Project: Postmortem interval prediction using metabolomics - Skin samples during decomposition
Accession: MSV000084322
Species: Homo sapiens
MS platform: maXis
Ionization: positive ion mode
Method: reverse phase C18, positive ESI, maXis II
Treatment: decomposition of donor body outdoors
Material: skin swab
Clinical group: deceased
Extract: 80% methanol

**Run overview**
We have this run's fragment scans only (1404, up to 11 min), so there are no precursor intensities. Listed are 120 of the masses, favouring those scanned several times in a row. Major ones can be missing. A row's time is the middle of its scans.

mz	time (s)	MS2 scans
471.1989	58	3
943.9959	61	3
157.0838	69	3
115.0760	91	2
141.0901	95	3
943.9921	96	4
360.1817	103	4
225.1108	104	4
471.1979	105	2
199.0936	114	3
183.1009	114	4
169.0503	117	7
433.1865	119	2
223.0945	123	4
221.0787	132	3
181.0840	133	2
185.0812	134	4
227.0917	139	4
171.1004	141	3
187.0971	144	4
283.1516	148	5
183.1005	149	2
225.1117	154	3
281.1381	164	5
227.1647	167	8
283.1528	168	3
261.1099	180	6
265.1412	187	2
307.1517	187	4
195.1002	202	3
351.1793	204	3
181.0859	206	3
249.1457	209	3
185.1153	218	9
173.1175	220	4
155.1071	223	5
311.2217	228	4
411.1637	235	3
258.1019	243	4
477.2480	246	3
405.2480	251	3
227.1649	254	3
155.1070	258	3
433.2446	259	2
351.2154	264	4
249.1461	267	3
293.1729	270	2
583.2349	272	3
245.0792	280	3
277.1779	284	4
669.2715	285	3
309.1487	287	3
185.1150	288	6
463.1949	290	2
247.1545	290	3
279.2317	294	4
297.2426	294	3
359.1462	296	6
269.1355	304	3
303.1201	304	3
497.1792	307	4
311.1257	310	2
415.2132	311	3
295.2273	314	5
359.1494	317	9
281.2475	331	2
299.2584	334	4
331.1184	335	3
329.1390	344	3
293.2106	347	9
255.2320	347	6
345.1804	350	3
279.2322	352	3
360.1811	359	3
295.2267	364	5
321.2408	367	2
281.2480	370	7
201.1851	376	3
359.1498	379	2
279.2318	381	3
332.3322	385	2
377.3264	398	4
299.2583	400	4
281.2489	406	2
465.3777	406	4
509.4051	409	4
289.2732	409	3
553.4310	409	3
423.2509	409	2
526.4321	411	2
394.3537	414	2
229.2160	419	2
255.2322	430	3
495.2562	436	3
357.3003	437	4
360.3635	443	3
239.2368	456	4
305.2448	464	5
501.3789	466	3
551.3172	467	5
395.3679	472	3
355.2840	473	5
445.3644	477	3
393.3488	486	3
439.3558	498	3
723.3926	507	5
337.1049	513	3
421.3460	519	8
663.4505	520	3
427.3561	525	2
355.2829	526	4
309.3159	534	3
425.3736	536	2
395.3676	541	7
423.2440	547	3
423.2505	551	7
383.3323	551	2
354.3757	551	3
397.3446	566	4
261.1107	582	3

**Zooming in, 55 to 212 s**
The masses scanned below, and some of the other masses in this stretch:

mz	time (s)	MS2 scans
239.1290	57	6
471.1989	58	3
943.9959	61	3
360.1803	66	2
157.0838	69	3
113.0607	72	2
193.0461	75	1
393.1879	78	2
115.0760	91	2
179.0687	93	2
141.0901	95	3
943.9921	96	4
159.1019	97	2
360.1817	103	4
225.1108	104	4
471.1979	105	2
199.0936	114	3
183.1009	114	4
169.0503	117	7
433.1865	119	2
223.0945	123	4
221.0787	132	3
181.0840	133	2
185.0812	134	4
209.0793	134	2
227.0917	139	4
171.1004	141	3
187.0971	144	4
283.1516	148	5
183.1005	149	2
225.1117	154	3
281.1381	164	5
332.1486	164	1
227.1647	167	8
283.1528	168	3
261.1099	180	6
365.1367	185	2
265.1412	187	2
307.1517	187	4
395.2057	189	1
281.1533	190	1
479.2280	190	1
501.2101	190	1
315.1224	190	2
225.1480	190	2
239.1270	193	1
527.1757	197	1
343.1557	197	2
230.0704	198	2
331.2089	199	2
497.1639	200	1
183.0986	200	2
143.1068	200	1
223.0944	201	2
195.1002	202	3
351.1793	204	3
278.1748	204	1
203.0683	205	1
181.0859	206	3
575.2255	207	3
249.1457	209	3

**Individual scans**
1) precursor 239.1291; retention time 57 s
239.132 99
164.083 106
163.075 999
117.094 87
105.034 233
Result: Likely formula C13H18O4 ([M+H]+, ion C13H19O4+). Likely class: Benzene and substituted derivatives.
Assigned peaks:
105.034 = C7H5O+
163.075 = C10H11O2+

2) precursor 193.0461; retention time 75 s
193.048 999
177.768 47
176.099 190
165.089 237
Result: Ion formula probably C8H10NaO4+. This ion alone may not settle the call.

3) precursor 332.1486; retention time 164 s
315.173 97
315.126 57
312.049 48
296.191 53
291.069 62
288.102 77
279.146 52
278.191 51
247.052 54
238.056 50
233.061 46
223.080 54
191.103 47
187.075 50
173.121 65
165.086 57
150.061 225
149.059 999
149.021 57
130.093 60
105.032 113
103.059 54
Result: The ion is C18H22NO5+.
Assigned peaks:
105.032 = C7H5O+
149.059 = C9H9O2+
187.075 = C12H11O2+
233.061 = C16H9O2+
315.126 = C18H19O5+

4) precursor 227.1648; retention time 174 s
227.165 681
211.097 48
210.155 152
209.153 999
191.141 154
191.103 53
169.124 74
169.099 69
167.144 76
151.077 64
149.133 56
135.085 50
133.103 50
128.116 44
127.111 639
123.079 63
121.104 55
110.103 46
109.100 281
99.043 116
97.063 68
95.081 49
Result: Likely formula C13H22O3 ([M+H]+, ion C13H23O3+).
Assigned peaks:
99.043 = C5H7O2+
109.100 = C8H13+
123.079 = C8H11O+
127.111 = C8H15O+
149.133 = C11H17+
167.144 = C11H19O+
169.124 = C10H17O2+
209.153 = C13H21O2+
227.165 = C13H23O3+ precursor

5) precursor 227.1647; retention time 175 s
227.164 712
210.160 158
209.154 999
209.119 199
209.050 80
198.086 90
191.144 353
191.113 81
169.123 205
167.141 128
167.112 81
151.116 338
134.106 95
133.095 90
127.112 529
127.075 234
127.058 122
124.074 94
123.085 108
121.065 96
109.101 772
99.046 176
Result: The ion is C13H23O3+.
Assigned peaks:
109.101 = C8H13+
121.065 = C8H9O+
127.075 = C7H11O2+
127.112 = C8H15O+
167.141 = C11H19O+
169.123 = C10H17O2+
191.144 = C13H19O+
209.154 = C13H21O2+
227.164 = C13H23O3+ precursor

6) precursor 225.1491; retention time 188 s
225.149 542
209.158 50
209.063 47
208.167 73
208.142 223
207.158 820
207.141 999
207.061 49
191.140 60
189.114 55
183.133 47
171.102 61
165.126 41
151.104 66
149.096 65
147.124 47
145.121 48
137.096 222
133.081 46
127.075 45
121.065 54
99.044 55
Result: The ion is C13H21O3+. A better scan would help confirm this.

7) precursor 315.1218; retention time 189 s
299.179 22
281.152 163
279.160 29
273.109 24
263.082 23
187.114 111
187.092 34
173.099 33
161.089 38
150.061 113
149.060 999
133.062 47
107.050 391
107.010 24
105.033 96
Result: Likely formula C18H18O5 ([M+H]+, ion C18H19O5+). A better scan would help confirm this.
Candidates for C18H18O5 [M+H]+, with the chance of each:
4'-Hydroxyenterolactone, O=C1OCC(Cc2ccc(O)c(O)c2)C1Cc1cccc(O)c1 6%
2'-Hydroxyenterolactone, O=C1OCC(Cc2cccc(O)c2O)C1Cc1cccc(O)c1 5%
6'-Hydroxyenterolactone, O=C1OCC(Cc2cc(O)ccc2O)C1Cc1cccc(O)c1 4%
other 85%
Assigned peaks:
105.033 = C7H5O+
107.050 = C7H7O+
149.060 = C9H9O2+
187.114 = C13H15O+

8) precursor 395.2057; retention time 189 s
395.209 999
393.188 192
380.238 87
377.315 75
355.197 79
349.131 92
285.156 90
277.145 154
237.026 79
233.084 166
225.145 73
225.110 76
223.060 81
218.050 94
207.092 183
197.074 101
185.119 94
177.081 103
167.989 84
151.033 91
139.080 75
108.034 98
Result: Ion formula probably C19H32NaO7+. This ion alone may not settle the call.

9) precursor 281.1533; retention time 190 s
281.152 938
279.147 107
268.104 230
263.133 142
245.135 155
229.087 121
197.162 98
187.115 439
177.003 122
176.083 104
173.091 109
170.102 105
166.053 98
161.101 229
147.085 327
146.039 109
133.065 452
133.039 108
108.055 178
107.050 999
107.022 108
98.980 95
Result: Ion formula probably C19H21O2+.

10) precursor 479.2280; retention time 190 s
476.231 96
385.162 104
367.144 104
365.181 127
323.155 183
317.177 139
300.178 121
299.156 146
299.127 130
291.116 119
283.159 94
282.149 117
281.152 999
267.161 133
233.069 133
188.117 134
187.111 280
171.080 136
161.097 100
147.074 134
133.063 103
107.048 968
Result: Ion formula probably C25H35O9+.
Candidates for C25H34O9 [M+H]+, with the chance of each:
OCC1OC(OC(CCc2ccc(O)cc2)CC(O)CCc2ccc(O)cc2)C(O)C(O)C1O 38%
OCC1OC(OC(CCc2ccc(O)cc2)C(O)CCCc2ccc(O)cc2)C(O)C(O)C1O 6%
other 56%
Assigned peaks:
107.048 = C7H7O+
161.097 = C11H13O+
171.080 = C12H11O+
187.111 = C13H15O+
267.161 = C15H23O4+
281.152 = C19H21O2+
299.127 = C18H19O4+
317.177 = C19H25O4+
365.181 = C16H29O9+
385.162 = C22H25O6+

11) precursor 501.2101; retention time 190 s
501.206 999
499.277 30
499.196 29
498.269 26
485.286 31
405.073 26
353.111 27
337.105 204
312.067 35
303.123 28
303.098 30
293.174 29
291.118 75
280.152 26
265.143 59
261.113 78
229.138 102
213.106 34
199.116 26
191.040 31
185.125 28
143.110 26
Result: Ion formula probably C25H34NaO9+. This ion alone may not settle the call.

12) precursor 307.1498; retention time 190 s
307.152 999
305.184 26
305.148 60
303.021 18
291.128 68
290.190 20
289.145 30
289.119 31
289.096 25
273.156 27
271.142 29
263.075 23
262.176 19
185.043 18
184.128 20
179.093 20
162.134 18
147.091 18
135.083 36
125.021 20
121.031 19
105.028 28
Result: Ion formula probably C17H23O5+. The call may need more than this one scan.

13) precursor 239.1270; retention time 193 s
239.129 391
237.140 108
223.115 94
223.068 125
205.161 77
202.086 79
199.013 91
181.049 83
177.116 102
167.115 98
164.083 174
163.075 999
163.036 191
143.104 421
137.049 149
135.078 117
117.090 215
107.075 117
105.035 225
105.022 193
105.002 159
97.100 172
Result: Likely formula C13H18O4 ([M+H]+, ion C13H19O4+).
Candidates for C13H18O4 [M+H]+, with the chance of each:
1-(2-hydroxypropoxy)propan-2-yl benzoate, CC(O)COCC(C)OC(=O)c1ccccc1 37%
1-(1-hydroxypropan-2-yloxy)propan-2-yl benzoate, CC(CO)OCC(C)OC(=O)c1ccccc1 6%
other 57%
Assigned peaks:
97.100 = C7H13+
105.035 = C7H5O+
117.090 = C6H13O2+
163.075 = C10H11O2+
181.049 = C9H9O4+
239.129 = C13H19O4+ precursor

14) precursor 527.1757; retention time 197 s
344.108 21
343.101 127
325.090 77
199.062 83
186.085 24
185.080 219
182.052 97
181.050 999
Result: Tentatively COc1cc(C(=O)OCC2OC(Oc3cc(OC)c(OC)c(OC)c3)C(O)C(O)C2O)cc(OC)c1O or a related isomer (C24H30O13, [M+H]+).
Candidates for C24H30O13 [M+H]+, with the chance of each:
COc1cc(C(=O)OCC2OC(Oc3cc(OC)c(OC)c(OC)c3)C(O)C(O)C2O)cc(OC)c1O 12%
COc1cc(OC)c(OC2OC(COC(=O)c3cc(OC)c(O)c(OC)c3)C(O)C(O)C2O)c(OC)c1 (in silico) 4%
other 84%
Assigned peaks:
181.050 = C9H9O4+
185.080 = C9H13O4+
199.062 = C9H11O5+
325.090 = C15H17O8+
343.101 = C15H19O9+

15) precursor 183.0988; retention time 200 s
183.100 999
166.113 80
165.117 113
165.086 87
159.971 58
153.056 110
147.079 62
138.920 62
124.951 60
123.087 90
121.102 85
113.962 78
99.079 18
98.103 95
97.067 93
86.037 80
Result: Precursor loses 2 H2O to 147.079. Formula: undetermined. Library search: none.

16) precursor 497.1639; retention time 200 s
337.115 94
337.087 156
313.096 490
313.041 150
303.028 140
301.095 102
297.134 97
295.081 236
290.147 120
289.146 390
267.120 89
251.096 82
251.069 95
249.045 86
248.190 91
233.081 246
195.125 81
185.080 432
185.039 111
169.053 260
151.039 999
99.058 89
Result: Likely formula C23H28O12 ([M+H]+, ion C23H29O12+).
Candidates for C23H28O12 [M+H]+, with the chance of each:
COc1cc(C(=O)OCC2OC(Oc3cc(OC)c(OC)c(OC)c3)C(O)C(O)C2O)ccc1O 15%
other 85%
Assigned peaks:
151.039 = C8H7O3+
185.080 = C9H13O4+
195.125 = C8H19O5+
233.081 = C13H13O4+
251.069 = C16H11O3+
267.120 = C21H15+
289.146 = C17H21O4+
295.081 = C14H15O7+
297.134 = C15H21O6+
301.095 = C13H17O8+
313.041 = C9H13O12+
337.115 = C13H21O10+

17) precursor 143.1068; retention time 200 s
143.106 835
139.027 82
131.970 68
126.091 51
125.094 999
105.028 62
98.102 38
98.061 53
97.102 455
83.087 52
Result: The ion is C8H15O2+. A better scan would help confirm this.

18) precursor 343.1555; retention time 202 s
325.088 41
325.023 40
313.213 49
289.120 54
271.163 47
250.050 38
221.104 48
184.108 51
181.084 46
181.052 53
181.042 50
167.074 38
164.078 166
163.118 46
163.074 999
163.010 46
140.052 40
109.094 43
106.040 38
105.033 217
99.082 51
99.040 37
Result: Tentatively Di(propylene glycol) dibenzoate, CC(COCC(C)OC(=O)c1ccccc1)OC(=O)c1ccccc1 (C20H22O5, [M+H]+).
Candidates for C20H22O5 [M+H]+, with the chance of each:
Di(propylene glycol) dibenzoate, CC(COCC(C)OC(=O)c1ccccc1)OC(=O)c1ccccc1 60%
2-(2-benzoyloxypropoxy)propyl benzoate, CC(COC(=O)c1ccccc1)OCC(C)OC(=O)c1ccccc1 8%
other 32%
Assigned peaks:
99.082 = C6H11O+
105.033 = C7H5O+
163.074 = C10H11O2+
181.084 = C10H13O3+
289.120 = C20H17O2+

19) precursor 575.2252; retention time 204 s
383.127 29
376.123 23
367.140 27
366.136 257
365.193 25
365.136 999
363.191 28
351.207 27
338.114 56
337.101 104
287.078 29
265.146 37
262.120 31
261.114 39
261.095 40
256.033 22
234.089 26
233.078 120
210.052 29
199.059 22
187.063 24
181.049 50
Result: Likely formula C31H36O9 ([M+Na]+, ion C31H36NaO9+). A better scan would help confirm this.
Assigned peaks:
233.078 = C11H14NaO4+

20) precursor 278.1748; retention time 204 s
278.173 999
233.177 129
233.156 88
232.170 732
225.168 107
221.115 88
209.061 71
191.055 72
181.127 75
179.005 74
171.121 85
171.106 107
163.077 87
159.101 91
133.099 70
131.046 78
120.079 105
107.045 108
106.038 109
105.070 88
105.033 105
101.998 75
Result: Likely formula C16H23NO3 ([M+H]+, ion C16H24NO3+).
Assigned peaks:
105.033 = C7H5O+
105.070 = C8H9+
120.079 = C8H10N+
159.101 = C8H15O3+
232.170 = C15H22NO+
233.156 = C15H21O2+
278.173 = C16H24NO3+ precursor

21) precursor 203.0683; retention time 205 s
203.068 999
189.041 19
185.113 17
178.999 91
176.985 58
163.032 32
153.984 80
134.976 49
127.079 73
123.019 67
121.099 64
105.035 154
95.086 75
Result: The ion is C10H12NaO3+. This ion alone may not settle the call.

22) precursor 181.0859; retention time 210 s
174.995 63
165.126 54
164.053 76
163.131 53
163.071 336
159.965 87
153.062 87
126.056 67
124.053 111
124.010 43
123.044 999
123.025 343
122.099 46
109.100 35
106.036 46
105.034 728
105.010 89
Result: Tentatively 2-hydroxypropyl benzoate, CC(O)COC(=O)c1ccccc1 (C10H12O3, [M+H]+). A better scan would help confirm this.
Candidates for C10H12O3 [M+H]+, with the chance of each:
2-hydroxypropyl benzoate, CC(O)COC(=O)c1ccccc1 52%
1-hydroxypropan-2-yl benzoate, CC(CO)OC(=O)c1ccccc1 3%
other 45%
Assigned peaks:
105.034 = C7H5O+
123.044 = C7H7O2+

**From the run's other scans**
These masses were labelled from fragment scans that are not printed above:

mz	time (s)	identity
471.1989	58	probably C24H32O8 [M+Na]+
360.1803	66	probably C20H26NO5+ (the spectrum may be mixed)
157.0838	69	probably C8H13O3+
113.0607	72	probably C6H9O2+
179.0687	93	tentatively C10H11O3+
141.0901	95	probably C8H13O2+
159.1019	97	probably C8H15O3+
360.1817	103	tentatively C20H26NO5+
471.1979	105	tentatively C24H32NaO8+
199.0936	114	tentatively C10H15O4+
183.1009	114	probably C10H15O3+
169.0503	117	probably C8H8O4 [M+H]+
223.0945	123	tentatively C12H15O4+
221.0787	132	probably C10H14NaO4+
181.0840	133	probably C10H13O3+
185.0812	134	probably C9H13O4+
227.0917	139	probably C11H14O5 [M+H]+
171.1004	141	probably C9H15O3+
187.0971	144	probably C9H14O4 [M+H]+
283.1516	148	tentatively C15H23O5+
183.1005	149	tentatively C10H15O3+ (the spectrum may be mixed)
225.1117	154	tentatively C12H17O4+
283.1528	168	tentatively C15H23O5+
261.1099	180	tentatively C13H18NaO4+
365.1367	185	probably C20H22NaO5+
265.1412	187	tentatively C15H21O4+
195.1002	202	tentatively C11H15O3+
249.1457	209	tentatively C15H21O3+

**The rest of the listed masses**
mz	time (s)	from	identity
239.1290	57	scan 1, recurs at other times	probably C13H18O4 [M+H]+ (perhaps background, or a peak's tail)
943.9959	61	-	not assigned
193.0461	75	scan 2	tentatively C8H10NaO4+
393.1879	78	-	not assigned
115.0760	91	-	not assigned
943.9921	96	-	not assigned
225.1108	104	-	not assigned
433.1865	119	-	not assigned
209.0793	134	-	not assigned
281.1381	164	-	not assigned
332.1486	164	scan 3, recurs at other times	C18H22NO5+ (perhaps background, or a peak's tail)
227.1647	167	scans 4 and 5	probably C13H22O3 [M+H]+
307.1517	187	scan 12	tentatively C17H23O5+
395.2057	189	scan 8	tentatively C19H32NaO7+
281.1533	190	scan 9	tentatively C19H21O2+
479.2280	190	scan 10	tentatively C25H35O9+
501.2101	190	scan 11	tentatively C25H34NaO9+
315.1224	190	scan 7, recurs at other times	probably C18H18O5 [M+H]+ (perhaps background, or a peak's tail)
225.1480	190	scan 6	probably C13H21O3+
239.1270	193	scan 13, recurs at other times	probably C13H18O4 [M+H]+ (perhaps background, or a peak's tail)
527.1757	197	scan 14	tentatively COc1cc(C(=O)OCC2OC(Oc3cc(OC)c(OC)c(OC)c3)C(O)C(O)C2O)cc(OC)c1O or an isomer, C24H30O13 [M+H]+
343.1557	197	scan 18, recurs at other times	tentatively Di(propylene glycol) dibenzoate, C20H22O5 [M+H]+, usually a lab contaminant (perhaps background, or a peak's tail)
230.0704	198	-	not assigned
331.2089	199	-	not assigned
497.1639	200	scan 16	probably C23H28O12 [M+H]+
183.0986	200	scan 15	not assigned
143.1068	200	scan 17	probably C8H15O2+
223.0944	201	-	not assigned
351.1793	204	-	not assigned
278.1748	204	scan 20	probably C16H23NO3 [M+H]+
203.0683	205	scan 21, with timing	probably [M+Na]+ of the molecule that gives 181.0859 (tentatively 2-hydroxypropyl benzoate), usually a lab contaminant
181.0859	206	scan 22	tentatively 2-hydroxypropyl benzoate, C10H12O3 [M+H]+, usually a lab contaminant
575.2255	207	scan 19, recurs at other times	probably C31H36O9 [M+Na]+ (perhaps background, or a peak's tail)

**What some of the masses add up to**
- At 206 s, 2 masses probably come from one molecule, tentatively 2-hydroxypropyl benzoate (C10H12O3), usually a lab contaminant: 181.0859 [M+H]+ and 203.0683 [M+Na]+.